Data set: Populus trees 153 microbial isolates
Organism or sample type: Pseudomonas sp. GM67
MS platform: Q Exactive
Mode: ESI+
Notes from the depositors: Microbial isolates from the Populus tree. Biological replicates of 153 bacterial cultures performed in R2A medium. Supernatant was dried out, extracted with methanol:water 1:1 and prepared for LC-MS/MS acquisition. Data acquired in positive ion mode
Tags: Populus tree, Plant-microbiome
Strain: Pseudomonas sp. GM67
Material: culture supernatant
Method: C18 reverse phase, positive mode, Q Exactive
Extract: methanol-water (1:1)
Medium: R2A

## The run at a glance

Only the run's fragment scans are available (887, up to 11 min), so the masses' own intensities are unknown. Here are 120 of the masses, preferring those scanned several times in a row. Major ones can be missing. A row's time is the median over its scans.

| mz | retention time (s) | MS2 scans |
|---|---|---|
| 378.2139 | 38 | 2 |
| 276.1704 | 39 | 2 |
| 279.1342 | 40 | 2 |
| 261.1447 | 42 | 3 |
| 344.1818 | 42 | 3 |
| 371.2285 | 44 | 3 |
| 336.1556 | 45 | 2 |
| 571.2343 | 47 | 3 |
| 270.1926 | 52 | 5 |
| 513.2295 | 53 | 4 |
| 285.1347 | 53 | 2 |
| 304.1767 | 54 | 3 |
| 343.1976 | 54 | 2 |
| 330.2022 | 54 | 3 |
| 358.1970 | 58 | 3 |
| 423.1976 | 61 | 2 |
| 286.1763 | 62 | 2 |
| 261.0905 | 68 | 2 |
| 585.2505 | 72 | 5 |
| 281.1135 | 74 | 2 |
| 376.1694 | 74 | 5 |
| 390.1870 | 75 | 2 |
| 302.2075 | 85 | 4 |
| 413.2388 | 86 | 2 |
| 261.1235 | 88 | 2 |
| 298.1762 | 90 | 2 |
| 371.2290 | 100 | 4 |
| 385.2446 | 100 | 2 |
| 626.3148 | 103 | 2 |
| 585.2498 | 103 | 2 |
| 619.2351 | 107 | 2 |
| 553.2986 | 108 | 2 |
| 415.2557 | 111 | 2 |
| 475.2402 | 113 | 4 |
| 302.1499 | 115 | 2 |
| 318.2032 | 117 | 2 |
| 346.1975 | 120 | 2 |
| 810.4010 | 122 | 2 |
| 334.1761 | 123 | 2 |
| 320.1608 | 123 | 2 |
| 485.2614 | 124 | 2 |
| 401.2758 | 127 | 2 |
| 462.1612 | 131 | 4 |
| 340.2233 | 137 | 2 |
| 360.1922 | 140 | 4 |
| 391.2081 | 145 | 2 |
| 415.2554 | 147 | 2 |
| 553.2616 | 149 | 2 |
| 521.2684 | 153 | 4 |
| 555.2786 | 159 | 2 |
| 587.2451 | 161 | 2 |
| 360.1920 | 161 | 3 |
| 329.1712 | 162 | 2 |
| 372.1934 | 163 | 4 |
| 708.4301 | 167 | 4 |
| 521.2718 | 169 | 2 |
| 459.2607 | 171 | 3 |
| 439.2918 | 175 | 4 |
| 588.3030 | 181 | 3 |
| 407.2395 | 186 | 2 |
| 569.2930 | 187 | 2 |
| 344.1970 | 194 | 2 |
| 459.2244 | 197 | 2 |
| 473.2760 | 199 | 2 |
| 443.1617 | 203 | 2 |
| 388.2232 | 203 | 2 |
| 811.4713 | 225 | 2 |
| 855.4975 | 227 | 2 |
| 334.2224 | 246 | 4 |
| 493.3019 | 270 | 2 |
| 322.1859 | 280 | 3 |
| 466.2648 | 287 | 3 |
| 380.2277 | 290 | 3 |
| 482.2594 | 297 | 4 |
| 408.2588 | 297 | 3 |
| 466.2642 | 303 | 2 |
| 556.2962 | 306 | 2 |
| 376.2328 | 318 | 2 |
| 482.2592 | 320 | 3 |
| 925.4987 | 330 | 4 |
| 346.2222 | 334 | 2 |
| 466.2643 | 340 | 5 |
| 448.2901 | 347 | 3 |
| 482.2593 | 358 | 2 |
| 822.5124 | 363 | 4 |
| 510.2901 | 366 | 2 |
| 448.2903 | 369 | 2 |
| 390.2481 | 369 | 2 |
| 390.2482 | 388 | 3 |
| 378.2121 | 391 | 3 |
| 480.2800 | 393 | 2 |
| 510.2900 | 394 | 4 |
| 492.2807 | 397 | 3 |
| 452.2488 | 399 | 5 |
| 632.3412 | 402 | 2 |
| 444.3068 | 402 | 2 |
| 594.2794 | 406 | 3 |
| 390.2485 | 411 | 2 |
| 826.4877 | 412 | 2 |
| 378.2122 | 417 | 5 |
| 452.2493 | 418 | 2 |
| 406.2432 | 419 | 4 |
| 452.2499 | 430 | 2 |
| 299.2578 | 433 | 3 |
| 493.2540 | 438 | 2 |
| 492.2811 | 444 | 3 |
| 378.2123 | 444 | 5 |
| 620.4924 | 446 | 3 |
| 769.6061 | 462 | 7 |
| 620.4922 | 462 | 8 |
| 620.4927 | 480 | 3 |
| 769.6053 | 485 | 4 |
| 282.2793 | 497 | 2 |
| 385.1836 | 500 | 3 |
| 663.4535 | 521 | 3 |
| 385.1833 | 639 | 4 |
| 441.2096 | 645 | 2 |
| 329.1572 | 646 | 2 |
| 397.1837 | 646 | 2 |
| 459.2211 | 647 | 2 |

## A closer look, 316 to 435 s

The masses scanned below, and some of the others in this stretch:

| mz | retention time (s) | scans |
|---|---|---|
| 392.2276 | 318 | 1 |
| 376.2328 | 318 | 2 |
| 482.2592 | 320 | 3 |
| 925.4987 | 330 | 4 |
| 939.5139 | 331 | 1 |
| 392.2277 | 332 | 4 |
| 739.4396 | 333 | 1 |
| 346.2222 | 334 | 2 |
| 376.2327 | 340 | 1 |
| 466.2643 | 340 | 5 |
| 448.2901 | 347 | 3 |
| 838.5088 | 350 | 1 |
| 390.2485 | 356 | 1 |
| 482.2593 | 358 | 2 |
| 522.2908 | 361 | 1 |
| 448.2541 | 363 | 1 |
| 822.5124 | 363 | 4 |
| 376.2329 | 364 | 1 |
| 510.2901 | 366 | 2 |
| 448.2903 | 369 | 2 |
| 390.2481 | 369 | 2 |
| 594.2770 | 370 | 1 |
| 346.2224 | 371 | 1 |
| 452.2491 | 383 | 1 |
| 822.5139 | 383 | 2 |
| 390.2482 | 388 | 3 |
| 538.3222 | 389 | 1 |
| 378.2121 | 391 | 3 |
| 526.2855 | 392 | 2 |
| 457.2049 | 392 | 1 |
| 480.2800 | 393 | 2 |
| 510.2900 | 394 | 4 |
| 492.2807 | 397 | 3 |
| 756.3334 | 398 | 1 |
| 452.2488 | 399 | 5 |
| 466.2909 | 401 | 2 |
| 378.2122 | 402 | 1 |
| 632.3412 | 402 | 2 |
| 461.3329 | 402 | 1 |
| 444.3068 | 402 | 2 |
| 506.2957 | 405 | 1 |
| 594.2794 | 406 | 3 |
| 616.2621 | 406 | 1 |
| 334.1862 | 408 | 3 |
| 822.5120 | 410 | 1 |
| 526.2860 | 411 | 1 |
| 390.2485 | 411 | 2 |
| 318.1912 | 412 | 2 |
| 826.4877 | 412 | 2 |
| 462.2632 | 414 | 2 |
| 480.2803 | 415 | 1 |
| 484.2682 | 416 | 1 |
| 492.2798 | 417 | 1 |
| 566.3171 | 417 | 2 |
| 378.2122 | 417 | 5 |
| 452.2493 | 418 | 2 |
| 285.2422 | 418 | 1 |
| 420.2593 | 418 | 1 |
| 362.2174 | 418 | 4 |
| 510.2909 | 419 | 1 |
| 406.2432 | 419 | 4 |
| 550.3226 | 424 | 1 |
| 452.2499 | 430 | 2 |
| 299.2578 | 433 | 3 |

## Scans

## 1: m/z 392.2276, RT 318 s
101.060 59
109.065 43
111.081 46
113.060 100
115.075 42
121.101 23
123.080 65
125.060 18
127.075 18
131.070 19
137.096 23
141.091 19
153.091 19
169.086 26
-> Likely formula C18H30O8 ([M+NH4]+, ion C18H34NO8+).
Peak formulas, by exact mass: 101.060 C5H9O2+ | 109.065 C7H9O+ | 111.081 C7H11O+ | 113.060 C6H9O2+ | 115.075 C6H11O2+ | 121.101 C9H13+ | 123.080 C8H11O+ | 125.060 C7H9O2+ | 127.075 C7H11O2+ | 131.070 C6H11O3+ | 137.096 C9H13O+ | 141.091 C8H13O2+ | 153.091 C9H13O2+ | 169.086 C9H13O3+

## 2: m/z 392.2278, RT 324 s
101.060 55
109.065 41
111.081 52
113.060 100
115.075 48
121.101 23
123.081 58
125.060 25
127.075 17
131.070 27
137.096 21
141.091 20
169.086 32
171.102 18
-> Likely formula C18H30O8 ([M+NH4]+, ion C18H34NO8+).
Peak formulas, by exact mass: 101.060 C5H9O2+ | 109.065 C7H9O+ | 111.081 C7H11O+ | 113.060 C6H9O2+ | 115.075 C6H11O2+ | 121.101 C9H13+ | 123.081 C8H11O+ | 125.060 C7H9O2+ | 127.075 C7H11O2+ | 131.070 C6H11O3+ | 137.096 C9H13O+ | 141.091 C8H13O2+ | 169.086 C9H13O3+ | 171.102 C9H15O3+

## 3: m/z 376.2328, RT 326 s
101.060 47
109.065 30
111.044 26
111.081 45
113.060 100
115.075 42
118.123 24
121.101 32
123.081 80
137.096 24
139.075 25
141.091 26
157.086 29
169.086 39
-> Ion formula C18H34NO7+; adduct and structure open.
Peak formulas, by exact mass: 101.060 C5H9O2+ | 109.065 C7H9O+ | 111.044 C6H7O2+ | 111.081 C7H11O+ | 113.060 C6H9O2+ | 115.075 C6H11O2+ | 121.101 C9H13+ | 123.081 C8H11O+ | 137.096 C9H13O+ | 139.075 C8H11O2+ | 141.091 C8H13O2+ | 157.086 C8H13O3+ | 169.086 C9H13O3+

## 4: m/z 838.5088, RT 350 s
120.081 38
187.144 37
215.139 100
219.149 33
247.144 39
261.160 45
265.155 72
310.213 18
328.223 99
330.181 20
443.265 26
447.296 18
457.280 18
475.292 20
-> Fragments with one fitting formula: 120.081 C8H10N+.

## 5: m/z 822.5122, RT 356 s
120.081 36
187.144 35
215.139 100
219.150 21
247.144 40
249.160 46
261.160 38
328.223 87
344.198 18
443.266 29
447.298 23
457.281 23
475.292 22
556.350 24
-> Likely formula C44H67N7O8 ([M+H]+, ion C44H68N7O8+).
Peak formulas, by exact mass: 120.081 C8H10N+ | 187.144 C9H19N2O2+ | 215.139 C10H19N2O3+ | 219.150 C13H19N2O+ | 247.144 C14H19N2O2+ | 249.160 C14H21N2O2+ | 261.160 C15H21N2O2+ | 328.223 C16H30N3O4+ | 344.198 C19H26N3O3+ | 447.298 C24H39N4O4+ | 475.292 C25H39N4O5+ | 556.350 C30H46N5O5+

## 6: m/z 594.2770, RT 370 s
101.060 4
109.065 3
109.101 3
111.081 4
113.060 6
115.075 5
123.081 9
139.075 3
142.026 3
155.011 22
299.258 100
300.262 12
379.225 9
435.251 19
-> Fragments with one fitting formula: 123.081 C8H11O+, 113.060 C6H9O2+.

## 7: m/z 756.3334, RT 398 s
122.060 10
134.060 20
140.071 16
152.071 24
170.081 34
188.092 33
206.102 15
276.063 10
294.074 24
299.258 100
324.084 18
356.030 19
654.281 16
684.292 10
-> Fragments with one fitting formula: 170.081 C8H12NO3+, 152.071 C8H10NO2+, 140.071 C7H10NO2+, 122.060 C7H8NO+. Candidate ion formulas, none certain: C36H51N3NaO13+ 0.22.

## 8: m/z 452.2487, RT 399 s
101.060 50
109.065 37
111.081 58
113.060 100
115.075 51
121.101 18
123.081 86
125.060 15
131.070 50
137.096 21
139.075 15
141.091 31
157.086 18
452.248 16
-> Best ion formula, uncertain: C20H38NO10+.
Peak formulas, by exact mass: 101.060 C5H9O2+ | 109.065 C7H9O+ | 111.081 C7H11O+ | 113.060 C6H9O2+ | 115.075 C6H11O2+ | 121.101 C9H13+ | 123.081 C8H11O+ | 125.060 C7H9O2+ | 131.070 C6H11O3+ | 137.096 C9H13O+ | 139.075 C8H11O2+ | 141.091 C8H13O2+ | 157.086 C8H13O3+ | 452.248 C20H38NO10+ (precursor)

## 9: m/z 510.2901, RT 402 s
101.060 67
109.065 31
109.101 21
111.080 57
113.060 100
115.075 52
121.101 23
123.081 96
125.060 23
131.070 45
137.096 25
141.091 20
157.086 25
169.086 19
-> Best ion formula, uncertain: C23H44NO11+. This ion alone may not settle the call.
Peak formulas, by exact mass: 101.060 C5H9O2+ | 109.065 C7H9O+ | 109.101 C8H13+ | 111.080 C7H11O+ | 113.060 C6H9O2+ | 115.075 C6H11O2+ | 121.101 C9H13+ | 123.081 C8H11O+ | 125.060 C7H9O2+ | 131.070 C6H11O3+ | 137.096 C9H13O+ | 141.091 C8H13O2+ | 157.086 C8H13O3+ | 169.086 C9H13O3+

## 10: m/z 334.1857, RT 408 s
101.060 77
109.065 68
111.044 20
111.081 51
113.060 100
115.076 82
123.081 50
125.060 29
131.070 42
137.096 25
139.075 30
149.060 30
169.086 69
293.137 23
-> Likely formula C15H24O7 ([M+NH4]+, ion C15H28NO7+).
Peak formulas, by exact mass: 101.060 C5H9O2+ | 109.065 C7H9O+ | 111.044 C6H7O2+ | 111.081 C7H11O+ | 113.060 C6H9O2+ | 115.076 C6H11O2+ | 123.081 C8H11O+ | 125.060 C7H9O2+ | 131.070 C6H11O3+ | 137.096 C9H13O+ | 139.075 C8H11O2+ | 149.060 C9H9O2+ | 169.086 C9H13O3+

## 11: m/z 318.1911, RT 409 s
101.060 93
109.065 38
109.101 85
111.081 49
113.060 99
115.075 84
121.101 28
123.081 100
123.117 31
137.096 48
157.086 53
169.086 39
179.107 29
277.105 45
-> Likely formula C15H24O6 ([M+NH4]+, ion C15H28NO6+).
Peak formulas, by exact mass: 101.060 C5H9O2+ | 109.065 C7H9O+ | 109.101 C8H13+ | 111.081 C7H11O+ | 113.060 C6H9O2+ | 115.075 C6H11O2+ | 121.101 C9H13+ | 123.081 C8H11O+ | 123.117 C9H15+ | 137.096 C9H13O+ | 157.086 C8H13O3+ | 169.086 C9H13O3+

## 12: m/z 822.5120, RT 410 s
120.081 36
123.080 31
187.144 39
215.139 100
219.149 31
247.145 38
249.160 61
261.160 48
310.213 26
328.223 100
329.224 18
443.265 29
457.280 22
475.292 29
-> Likely formula C44H67N7O8 ([M+H]+, ion C44H68N7O8+).
Peak formulas, by exact mass: 120.081 C8H10N+ | 123.080 C8H11O+ | 187.144 C9H19N2O2+ | 215.139 C10H19N2O3+ | 219.149 C13H19N2O+ | 247.145 C14H19N2O2+ | 249.160 C14H21N2O2+ | 261.160 C15H21N2O2+ | 310.213 C16H28N3O3+ | 475.292 C25H39N4O5+

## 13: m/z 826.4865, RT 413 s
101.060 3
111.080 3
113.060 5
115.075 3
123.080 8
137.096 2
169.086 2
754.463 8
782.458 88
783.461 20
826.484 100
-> Fragments with one fitting formula: 123.080 C8H11O+, 113.060 C6H9O2+.

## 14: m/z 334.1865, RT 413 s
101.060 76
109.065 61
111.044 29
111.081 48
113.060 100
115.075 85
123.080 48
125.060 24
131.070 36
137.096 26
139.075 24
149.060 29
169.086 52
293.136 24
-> Likely formula C15H24O7 ([M+NH4]+, ion C15H28NO7+).
Peak formulas, by exact mass: 101.060 C5H9O2+ | 109.065 C7H9O+ | 111.044 C6H7O2+ | 111.081 C7H11O+ | 113.060 C6H9O2+ | 115.075 C6H11O2+ | 123.080 C8H11O+ | 125.060 C7H9O2+ | 131.070 C6H11O3+ | 137.096 C9H13O+ | 139.075 C8H11O2+ | 149.060 C9H9O2+ | 169.086 C9H13O3+

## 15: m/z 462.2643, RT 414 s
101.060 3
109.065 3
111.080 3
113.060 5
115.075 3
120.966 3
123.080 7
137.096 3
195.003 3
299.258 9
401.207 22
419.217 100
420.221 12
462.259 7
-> Fragments with one fitting formula: 123.080 C8H11O+, 113.060 C6H9O2+.

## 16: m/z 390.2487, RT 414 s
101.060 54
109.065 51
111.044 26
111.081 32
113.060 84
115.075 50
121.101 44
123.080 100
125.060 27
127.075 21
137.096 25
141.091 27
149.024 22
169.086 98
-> Likely formula C19H32O7 ([M+NH4]+, ion C19H36NO7+).
Peak formulas, by exact mass: 101.060 C5H9O2+ | 109.065 C7H9O+ | 111.044 C6H7O2+ | 111.081 C7H11O+ | 113.060 C6H9O2+ | 115.075 C6H11O2+ | 121.101 C9H13+ | 123.080 C8H11O+ | 125.060 C7H9O2+ | 127.075 C7H11O2+ | 137.096 C9H13O+ | 141.091 C8H13O2+ | 149.024 C8H5O3+ | 169.086 C9H13O3+

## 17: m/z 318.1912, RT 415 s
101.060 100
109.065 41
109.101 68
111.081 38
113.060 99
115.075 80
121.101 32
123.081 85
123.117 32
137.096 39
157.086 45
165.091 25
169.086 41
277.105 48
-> Likely formula C15H24O6 ([M+NH4]+, ion C15H28NO6+).
Peak formulas, by exact mass: 101.060 C5H9O2+ | 109.065 C7H9O+ | 109.101 C8H13+ | 111.081 C7H11O+ | 113.060 C6H9O2+ | 115.075 C6H11O2+ | 121.101 C9H13+ | 123.081 C8H11O+ | 123.117 C9H15+ | 137.096 C9H13O+ | 157.086 C8H13O3+ | 165.091 C10H13O2+ | 169.086 C9H13O3+

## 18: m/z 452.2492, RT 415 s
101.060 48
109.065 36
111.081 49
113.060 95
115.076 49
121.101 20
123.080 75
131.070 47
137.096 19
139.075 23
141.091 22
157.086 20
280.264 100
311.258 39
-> Best ion formula, uncertain: C20H38NO10+.
Peak formulas, by exact mass: 101.060 C5H9O2+ | 109.065 C7H9O+ | 111.081 C7H11O+ | 113.060 C6H9O2+ | 115.076 C6H11O2+ | 121.101 C9H13+ | 123.080 C8H11O+ | 131.070 C6H11O3+ | 137.096 C9H13O+ | 139.075 C8H11O2+ | 141.091 C8H13O2+ | 157.086 C8H13O3+ | 311.258 C19H35O3+

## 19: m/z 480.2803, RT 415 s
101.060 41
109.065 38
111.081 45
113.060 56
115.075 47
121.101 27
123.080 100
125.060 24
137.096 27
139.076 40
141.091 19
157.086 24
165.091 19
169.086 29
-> Best ion formula, uncertain: C22H42NO10+. This ion alone may not settle the call.
Peak formulas, by exact mass: 101.060 C5H9O2+ | 109.065 C7H9O+ | 111.081 C7H11O+ | 113.060 C6H9O2+ | 115.075 C6H11O2+ | 121.101 C9H13+ | 123.080 C8H11O+ | 125.060 C7H9O2+ | 137.096 C9H13O+ | 139.076 C8H11O2+ | 141.091 C8H13O2+ | 157.086 C8H13O3+ | 165.091 C10H13O2+ | 169.086 C9H13O3+

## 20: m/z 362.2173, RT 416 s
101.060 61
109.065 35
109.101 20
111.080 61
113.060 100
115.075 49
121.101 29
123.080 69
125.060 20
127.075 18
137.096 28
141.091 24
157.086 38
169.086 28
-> Likely formula C17H28O7 ([M+NH4]+, ion C17H32NO7+).
Peak formulas, by exact mass: 101.060 C5H9O2+ | 109.065 C7H9O+ | 109.101 C8H13+ | 111.080 C7H11O+ | 113.060 C6H9O2+ | 115.075 C6H11O2+ | 121.101 C9H13+ | 123.080 C8H11O+ | 125.060 C7H9O2+ | 127.075 C7H11O2+ | 137.096 C9H13O+ | 141.091 C8H13O2+ | 157.086 C8H13O3+ | 169.086 C9H13O3+

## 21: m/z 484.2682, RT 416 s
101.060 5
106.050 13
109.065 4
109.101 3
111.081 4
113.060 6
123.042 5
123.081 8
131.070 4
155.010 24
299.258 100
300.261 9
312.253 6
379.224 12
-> Tentatively the lipid LPS 15:0 (C21H42NO9P, [M+H]+).
Peak formulas, by exact mass: 101.060 C5H9O2+ | 106.050 C3H8NO3+ | 113.060 C6H9O2+ | 123.081 C8H11O+ | 155.010 C3H8O5P+ | 299.258 C18H35O3+ | 312.253 C18H34NO3+ | 379.224 C18H36O6P+

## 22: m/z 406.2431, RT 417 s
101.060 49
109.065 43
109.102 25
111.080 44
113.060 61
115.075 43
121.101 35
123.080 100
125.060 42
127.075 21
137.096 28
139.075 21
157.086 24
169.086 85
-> Likely formula C19H32O8 ([M+NH4]+, ion C19H36NO8+).
Peak formulas, by exact mass: 101.060 C5H9O2+ | 109.065 C7H9O+ | 109.102 C8H13+ | 111.080 C7H11O+ | 113.060 C6H9O2+ | 115.075 C6H11O2+ | 121.101 C9H13+ | 123.080 C8H11O+ | 125.060 C7H9O2+ | 127.075 C7H11O2+ | 137.096 C9H13O+ | 139.075 C8H11O2+ | 157.086 C8H13O3+ | 169.086 C9H13O3+

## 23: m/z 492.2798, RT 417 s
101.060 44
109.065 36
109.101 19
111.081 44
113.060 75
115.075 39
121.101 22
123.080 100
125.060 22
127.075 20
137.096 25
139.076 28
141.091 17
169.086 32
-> Likely formula C23H38O10 ([M+NH4]+, ion C23H42NO10+).
Peak formulas, by exact mass: 101.060 C5H9O2+ | 109.065 C7H9O+ | 109.101 C8H13+ | 111.081 C7H11O+ | 113.060 C6H9O2+ | 115.075 C6H11O2+ | 121.101 C9H13+ | 123.080 C8H11O+ | 125.060 C7H9O2+ | 127.075 C7H11O2+ | 137.096 C9H13O+ | 139.076 C8H11O2+ | 141.091 C8H13O2+ | 169.086 C9H13O3+

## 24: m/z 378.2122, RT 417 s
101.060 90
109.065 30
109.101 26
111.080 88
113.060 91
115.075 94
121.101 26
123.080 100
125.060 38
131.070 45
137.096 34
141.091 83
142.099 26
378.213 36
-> Best ion formula, uncertain: C17H32NO8+.
Peak formulas, by exact mass: 101.060 C5H9O2+ | 109.065 C7H9O+ | 109.101 C8H13+ | 111.080 C7H11O+ | 113.060 C6H9O2+ | 115.075 C6H11O2+ | 121.101 C9H13+ | 123.080 C8H11O+ | 125.060 C7H9O2+ | 131.070 C6H11O3+ | 137.096 C9H13O+ | 141.091 C8H13O2+ | 378.213 C17H32NO8+ (precursor)

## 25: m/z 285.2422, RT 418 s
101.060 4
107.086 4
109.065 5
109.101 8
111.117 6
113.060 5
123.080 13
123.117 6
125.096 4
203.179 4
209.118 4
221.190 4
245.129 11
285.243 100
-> Best ion formula, uncertain: C17H33O3+.
Peak formulas, by exact mass: 101.060 C5H9O2+ | 107.086 C8H11+ | 109.065 C7H9O+ | 109.101 C8H13+ | 111.117 C8H15+ | 113.060 C6H9O2+ | 123.080 C8H11O+ | 123.117 C9H15+ | 125.096 C8H13O+ | 203.179 C15H23+ | 221.190 C15H25O+ | 285.243 C17H33O3+ (precursor)

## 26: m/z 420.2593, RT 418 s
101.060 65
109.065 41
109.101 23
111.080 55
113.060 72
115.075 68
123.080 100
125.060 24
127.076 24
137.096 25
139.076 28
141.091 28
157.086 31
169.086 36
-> Likely formula C20H34O8 ([M+NH4]+, ion C20H38NO8+).
Peak formulas, by exact mass: 101.060 C5H9O2+ | 109.065 C7H9O+ | 109.101 C8H13+ | 111.080 C7H11O+ | 113.060 C6H9O2+ | 115.075 C6H11O2+ | 123.080 C8H11O+ | 125.060 C7H9O2+ | 127.076 C7H11O2+ | 137.096 C9H13O+ | 139.076 C8H11O2+ | 141.091 C8H13O2+ | 157.086 C8H13O3+ | 169.086 C9H13O3+

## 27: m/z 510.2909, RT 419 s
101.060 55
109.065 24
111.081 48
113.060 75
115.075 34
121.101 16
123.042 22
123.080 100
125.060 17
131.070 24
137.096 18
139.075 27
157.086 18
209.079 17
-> Best ion formula, uncertain: C23H44NO11+. This ion alone may not settle the call.
Peak formulas, by exact mass: 101.060 C5H9O2+ | 109.065 C7H9O+ | 111.081 C7H11O+ | 113.060 C6H9O2+ | 115.075 C6H11O2+ | 121.101 C9H13+ | 123.080 C8H11O+ | 125.060 C7H9O2+ | 131.070 C6H11O3+ | 137.096 C9H13O+ | 139.075 C8H11O2+ | 157.086 C8H13O3+

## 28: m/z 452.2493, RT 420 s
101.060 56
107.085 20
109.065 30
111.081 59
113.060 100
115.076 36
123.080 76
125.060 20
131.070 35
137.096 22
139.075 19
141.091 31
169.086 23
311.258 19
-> Best ion formula, uncertain: C20H38NO10+.
Peak formulas, by exact mass: 101.060 C5H9O2+ | 107.085 C8H11+ | 109.065 C7H9O+ | 111.081 C7H11O+ | 113.060 C6H9O2+ | 115.076 C6H11O2+ | 123.080 C8H11O+ | 125.060 C7H9O2+ | 131.070 C6H11O3+ | 137.096 C9H13O+ | 139.075 C8H11O2+ | 141.091 C8H13O2+ | 169.086 C9H13O3+ | 311.258 C19H35O3+

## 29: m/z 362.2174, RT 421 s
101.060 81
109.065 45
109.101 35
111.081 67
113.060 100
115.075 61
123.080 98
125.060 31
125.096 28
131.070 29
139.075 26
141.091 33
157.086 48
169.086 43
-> Likely formula C17H28O7 ([M+NH4]+, ion C17H32NO7+).
Peak formulas, by exact mass: 101.060 C5H9O2+ | 109.065 C7H9O+ | 109.101 C8H13+ | 111.081 C7H11O+ | 113.060 C6H9O2+ | 115.075 C6H11O2+ | 123.080 C8H11O+ | 125.060 C7H9O2+ | 125.096 C8H13O+ | 131.070 C6H11O3+ | 139.075 C8H11O2+ | 141.091 C8H13O2+ | 157.086 C8H13O3+ | 169.086 C9H13O3+

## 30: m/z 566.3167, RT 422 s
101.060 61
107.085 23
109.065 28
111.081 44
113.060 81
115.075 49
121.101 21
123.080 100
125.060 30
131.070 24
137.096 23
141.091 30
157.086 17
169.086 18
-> Likely formula C26H44O12 ([M+NH4]+, ion C26H48NO12+).
Peak formulas, by exact mass: 101.060 C5H9O2+ | 107.085 C8H11+ | 109.065 C7H9O+ | 111.081 C7H11O+ | 113.060 C6H9O2+ | 115.075 C6H11O2+ | 121.101 C9H13+ | 123.080 C8H11O+ | 125.060 C7H9O2+ | 131.070 C6H11O3+ | 137.096 C9H13O+ | 141.091 C8H13O2+ | 157.086 C8H13O3+ | 169.086 C9H13O3+

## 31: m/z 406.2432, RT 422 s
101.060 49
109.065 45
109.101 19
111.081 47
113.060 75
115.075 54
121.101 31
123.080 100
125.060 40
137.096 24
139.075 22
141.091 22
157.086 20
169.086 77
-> Likely formula C19H32O8 ([M+NH4]+, ion C19H36NO8+).
Peak formulas, by exact mass: 101.060 C5H9O2+ | 109.065 C7H9O+ | 109.101 C8H13+ | 111.081 C7H11O+ | 113.060 C6H9O2+ | 115.075 C6H11O2+ | 121.101 C9H13+ | 123.080 C8H11O+ | 125.060 C7H9O2+ | 137.096 C9H13O+ | 139.075 C8H11O2+ | 141.091 C8H13O2+ | 157.086 C8H13O3+ | 169.086 C9H13O3+

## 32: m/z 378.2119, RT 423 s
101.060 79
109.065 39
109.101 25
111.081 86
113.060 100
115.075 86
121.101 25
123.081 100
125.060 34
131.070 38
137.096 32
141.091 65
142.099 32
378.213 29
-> Best ion formula, uncertain: C17H32NO8+.
Peak formulas, by exact mass: 101.060 C5H9O2+ | 109.065 C7H9O+ | 109.101 C8H13+ | 111.081 C7H11O+ | 113.060 C6H9O2+ | 115.075 C6H11O2+ | 121.101 C9H13+ | 123.081 C8H11O+ | 125.060 C7H9O2+ | 131.070 C6H11O3+ | 137.096 C9H13O+ | 141.091 C8H13O2+ | 378.213 C17H32NO8+ (precursor)

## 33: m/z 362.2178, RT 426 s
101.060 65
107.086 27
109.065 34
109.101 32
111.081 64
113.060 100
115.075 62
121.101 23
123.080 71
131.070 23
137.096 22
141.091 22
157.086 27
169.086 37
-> Likely formula C17H28O7 ([M+NH4]+, ion C17H32NO7+).
Peak formulas, by exact mass: 101.060 C5H9O2+ | 107.086 C8H11+ | 109.065 C7H9O+ | 109.101 C8H13+ | 111.081 C7H11O+ | 113.060 C6H9O2+ | 115.075 C6H11O2+ | 121.101 C9H13+ | 123.080 C8H11O+ | 131.070 C6H11O3+ | 137.096 C9H13O+ | 141.091 C8H13O2+ | 157.086 C8H13O3+ | 169.086 C9H13O3+

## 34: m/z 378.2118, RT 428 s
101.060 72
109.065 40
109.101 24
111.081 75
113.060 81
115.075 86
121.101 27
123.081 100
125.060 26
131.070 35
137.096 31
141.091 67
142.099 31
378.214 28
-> Best ion formula, uncertain: C17H32NO8+.
Peak formulas, by exact mass: 101.060 C5H9O2+ | 109.065 C7H9O+ | 109.101 C8H13+ | 111.081 C7H11O+ | 113.060 C6H9O2+ | 115.075 C6H11O2+ | 121.101 C9H13+ | 123.081 C8H11O+ | 125.060 C7H9O2+ | 131.070 C6H11O3+ | 137.096 C9H13O+ | 141.091 C8H13O2+ | 378.214 C17H32NO8+ (precursor)

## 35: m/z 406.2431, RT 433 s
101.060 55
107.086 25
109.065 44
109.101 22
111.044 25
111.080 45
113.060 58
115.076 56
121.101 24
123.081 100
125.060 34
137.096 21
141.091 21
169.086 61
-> Likely formula C19H32O8 ([M+NH4]+, ion C19H36NO8+).
Peak formulas, by exact mass: 101.060 C5H9O2+ | 107.086 C8H11+ | 109.065 C7H9O+ | 109.101 C8H13+ | 111.044 C6H7O2+ | 111.080 C7H11O+ | 113.060 C6H9O2+ | 115.076 C6H11O2+ | 121.101 C9H13+ | 123.081 C8H11O+ | 125.060 C7H9O2+ | 137.096 C9H13O+ | 141.091 C8H13O2+ | 169.086 C9H13O3+

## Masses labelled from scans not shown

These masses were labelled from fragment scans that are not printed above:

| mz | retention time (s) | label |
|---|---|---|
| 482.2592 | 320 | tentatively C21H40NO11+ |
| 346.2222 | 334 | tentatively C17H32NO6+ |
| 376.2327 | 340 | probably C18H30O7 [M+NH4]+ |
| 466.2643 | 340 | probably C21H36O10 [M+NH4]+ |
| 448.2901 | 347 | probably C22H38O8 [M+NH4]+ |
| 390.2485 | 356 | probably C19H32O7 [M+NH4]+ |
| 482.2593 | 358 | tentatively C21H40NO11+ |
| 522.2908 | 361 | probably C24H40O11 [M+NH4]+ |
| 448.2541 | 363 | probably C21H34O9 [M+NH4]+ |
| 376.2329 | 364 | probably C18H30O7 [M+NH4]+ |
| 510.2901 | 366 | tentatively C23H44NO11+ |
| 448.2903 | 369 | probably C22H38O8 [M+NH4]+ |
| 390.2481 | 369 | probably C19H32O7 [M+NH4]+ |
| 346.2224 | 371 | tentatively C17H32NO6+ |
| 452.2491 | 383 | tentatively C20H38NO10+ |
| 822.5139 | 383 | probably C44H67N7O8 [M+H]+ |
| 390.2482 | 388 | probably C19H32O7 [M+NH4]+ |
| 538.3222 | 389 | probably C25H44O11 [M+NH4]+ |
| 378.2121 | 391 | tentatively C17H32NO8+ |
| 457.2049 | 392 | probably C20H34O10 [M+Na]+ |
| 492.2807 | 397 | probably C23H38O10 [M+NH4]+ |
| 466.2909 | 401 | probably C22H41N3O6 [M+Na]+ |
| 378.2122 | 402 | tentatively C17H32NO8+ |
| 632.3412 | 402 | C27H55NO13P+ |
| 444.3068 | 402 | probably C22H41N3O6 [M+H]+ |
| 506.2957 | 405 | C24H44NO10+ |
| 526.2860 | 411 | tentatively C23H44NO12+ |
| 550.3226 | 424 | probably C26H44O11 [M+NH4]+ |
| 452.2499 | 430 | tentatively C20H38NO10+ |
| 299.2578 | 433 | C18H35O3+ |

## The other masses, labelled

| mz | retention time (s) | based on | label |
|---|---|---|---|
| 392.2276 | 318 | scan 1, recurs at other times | probably C18H30O8 [M+NH4]+ (perhaps background, or a peak's tail) |
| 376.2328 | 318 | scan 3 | C18H34NO7+ |
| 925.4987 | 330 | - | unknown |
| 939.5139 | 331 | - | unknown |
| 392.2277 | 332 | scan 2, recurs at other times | probably C18H30O8 [M+NH4]+ (perhaps background, or a peak's tail) |
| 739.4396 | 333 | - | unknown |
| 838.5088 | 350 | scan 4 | unknown |
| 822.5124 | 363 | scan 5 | probably C44H67N7O8 [M+H]+ |
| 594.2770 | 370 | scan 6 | unknown |
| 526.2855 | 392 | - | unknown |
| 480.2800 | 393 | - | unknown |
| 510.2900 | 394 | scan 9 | tentatively C23H44NO11+ |
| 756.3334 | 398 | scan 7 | unknown |
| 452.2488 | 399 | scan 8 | tentatively C20H38NO10+ |
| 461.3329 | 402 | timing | probably [M+NH4]+ of the molecule that gives 444.3068 (C22H41N3O6) |
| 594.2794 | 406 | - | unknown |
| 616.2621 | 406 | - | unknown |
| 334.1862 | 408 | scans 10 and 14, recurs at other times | probably C15H24O7 [M+NH4]+ (perhaps background, or a peak's tail) |
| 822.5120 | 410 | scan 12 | probably C44H67N7O8 [M+H]+ |
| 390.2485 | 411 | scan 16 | probably C19H32O7 [M+NH4]+ |
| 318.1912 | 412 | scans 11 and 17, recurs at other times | probably C15H24O6 [M+NH4]+ (perhaps background, or a peak's tail) |
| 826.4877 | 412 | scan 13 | unknown |
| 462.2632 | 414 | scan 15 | unknown |
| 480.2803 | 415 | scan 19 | tentatively C22H42NO10+ |
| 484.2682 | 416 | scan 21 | tentatively LPS 15:0, C21H42NO9P [M+H]+ |
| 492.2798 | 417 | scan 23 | probably C23H38O10 [M+NH4]+ |
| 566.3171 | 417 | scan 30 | probably C26H44O12 [M+NH4]+ |
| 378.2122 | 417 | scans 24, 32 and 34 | tentatively C17H32NO8+ |
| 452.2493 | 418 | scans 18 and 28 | tentatively C20H38NO10+ |
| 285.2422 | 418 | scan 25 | tentatively C17H33O3+ |
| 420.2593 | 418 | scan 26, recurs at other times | probably C20H34O8 [M+NH4]+ (perhaps background, or a peak's tail) |
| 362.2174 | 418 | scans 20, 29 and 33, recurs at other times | probably C17H28O7 [M+NH4]+ (perhaps background, or a peak's tail) |
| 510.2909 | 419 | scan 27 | tentatively C23H44NO11+ |
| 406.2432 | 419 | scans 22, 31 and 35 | probably C19H32O8 [M+NH4]+ |

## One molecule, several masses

- At 402 s, 2 masses probably come from one molecule, C22H41N3O6: 444.3068 [M+H]+ and 461.3329 [M+NH4]+.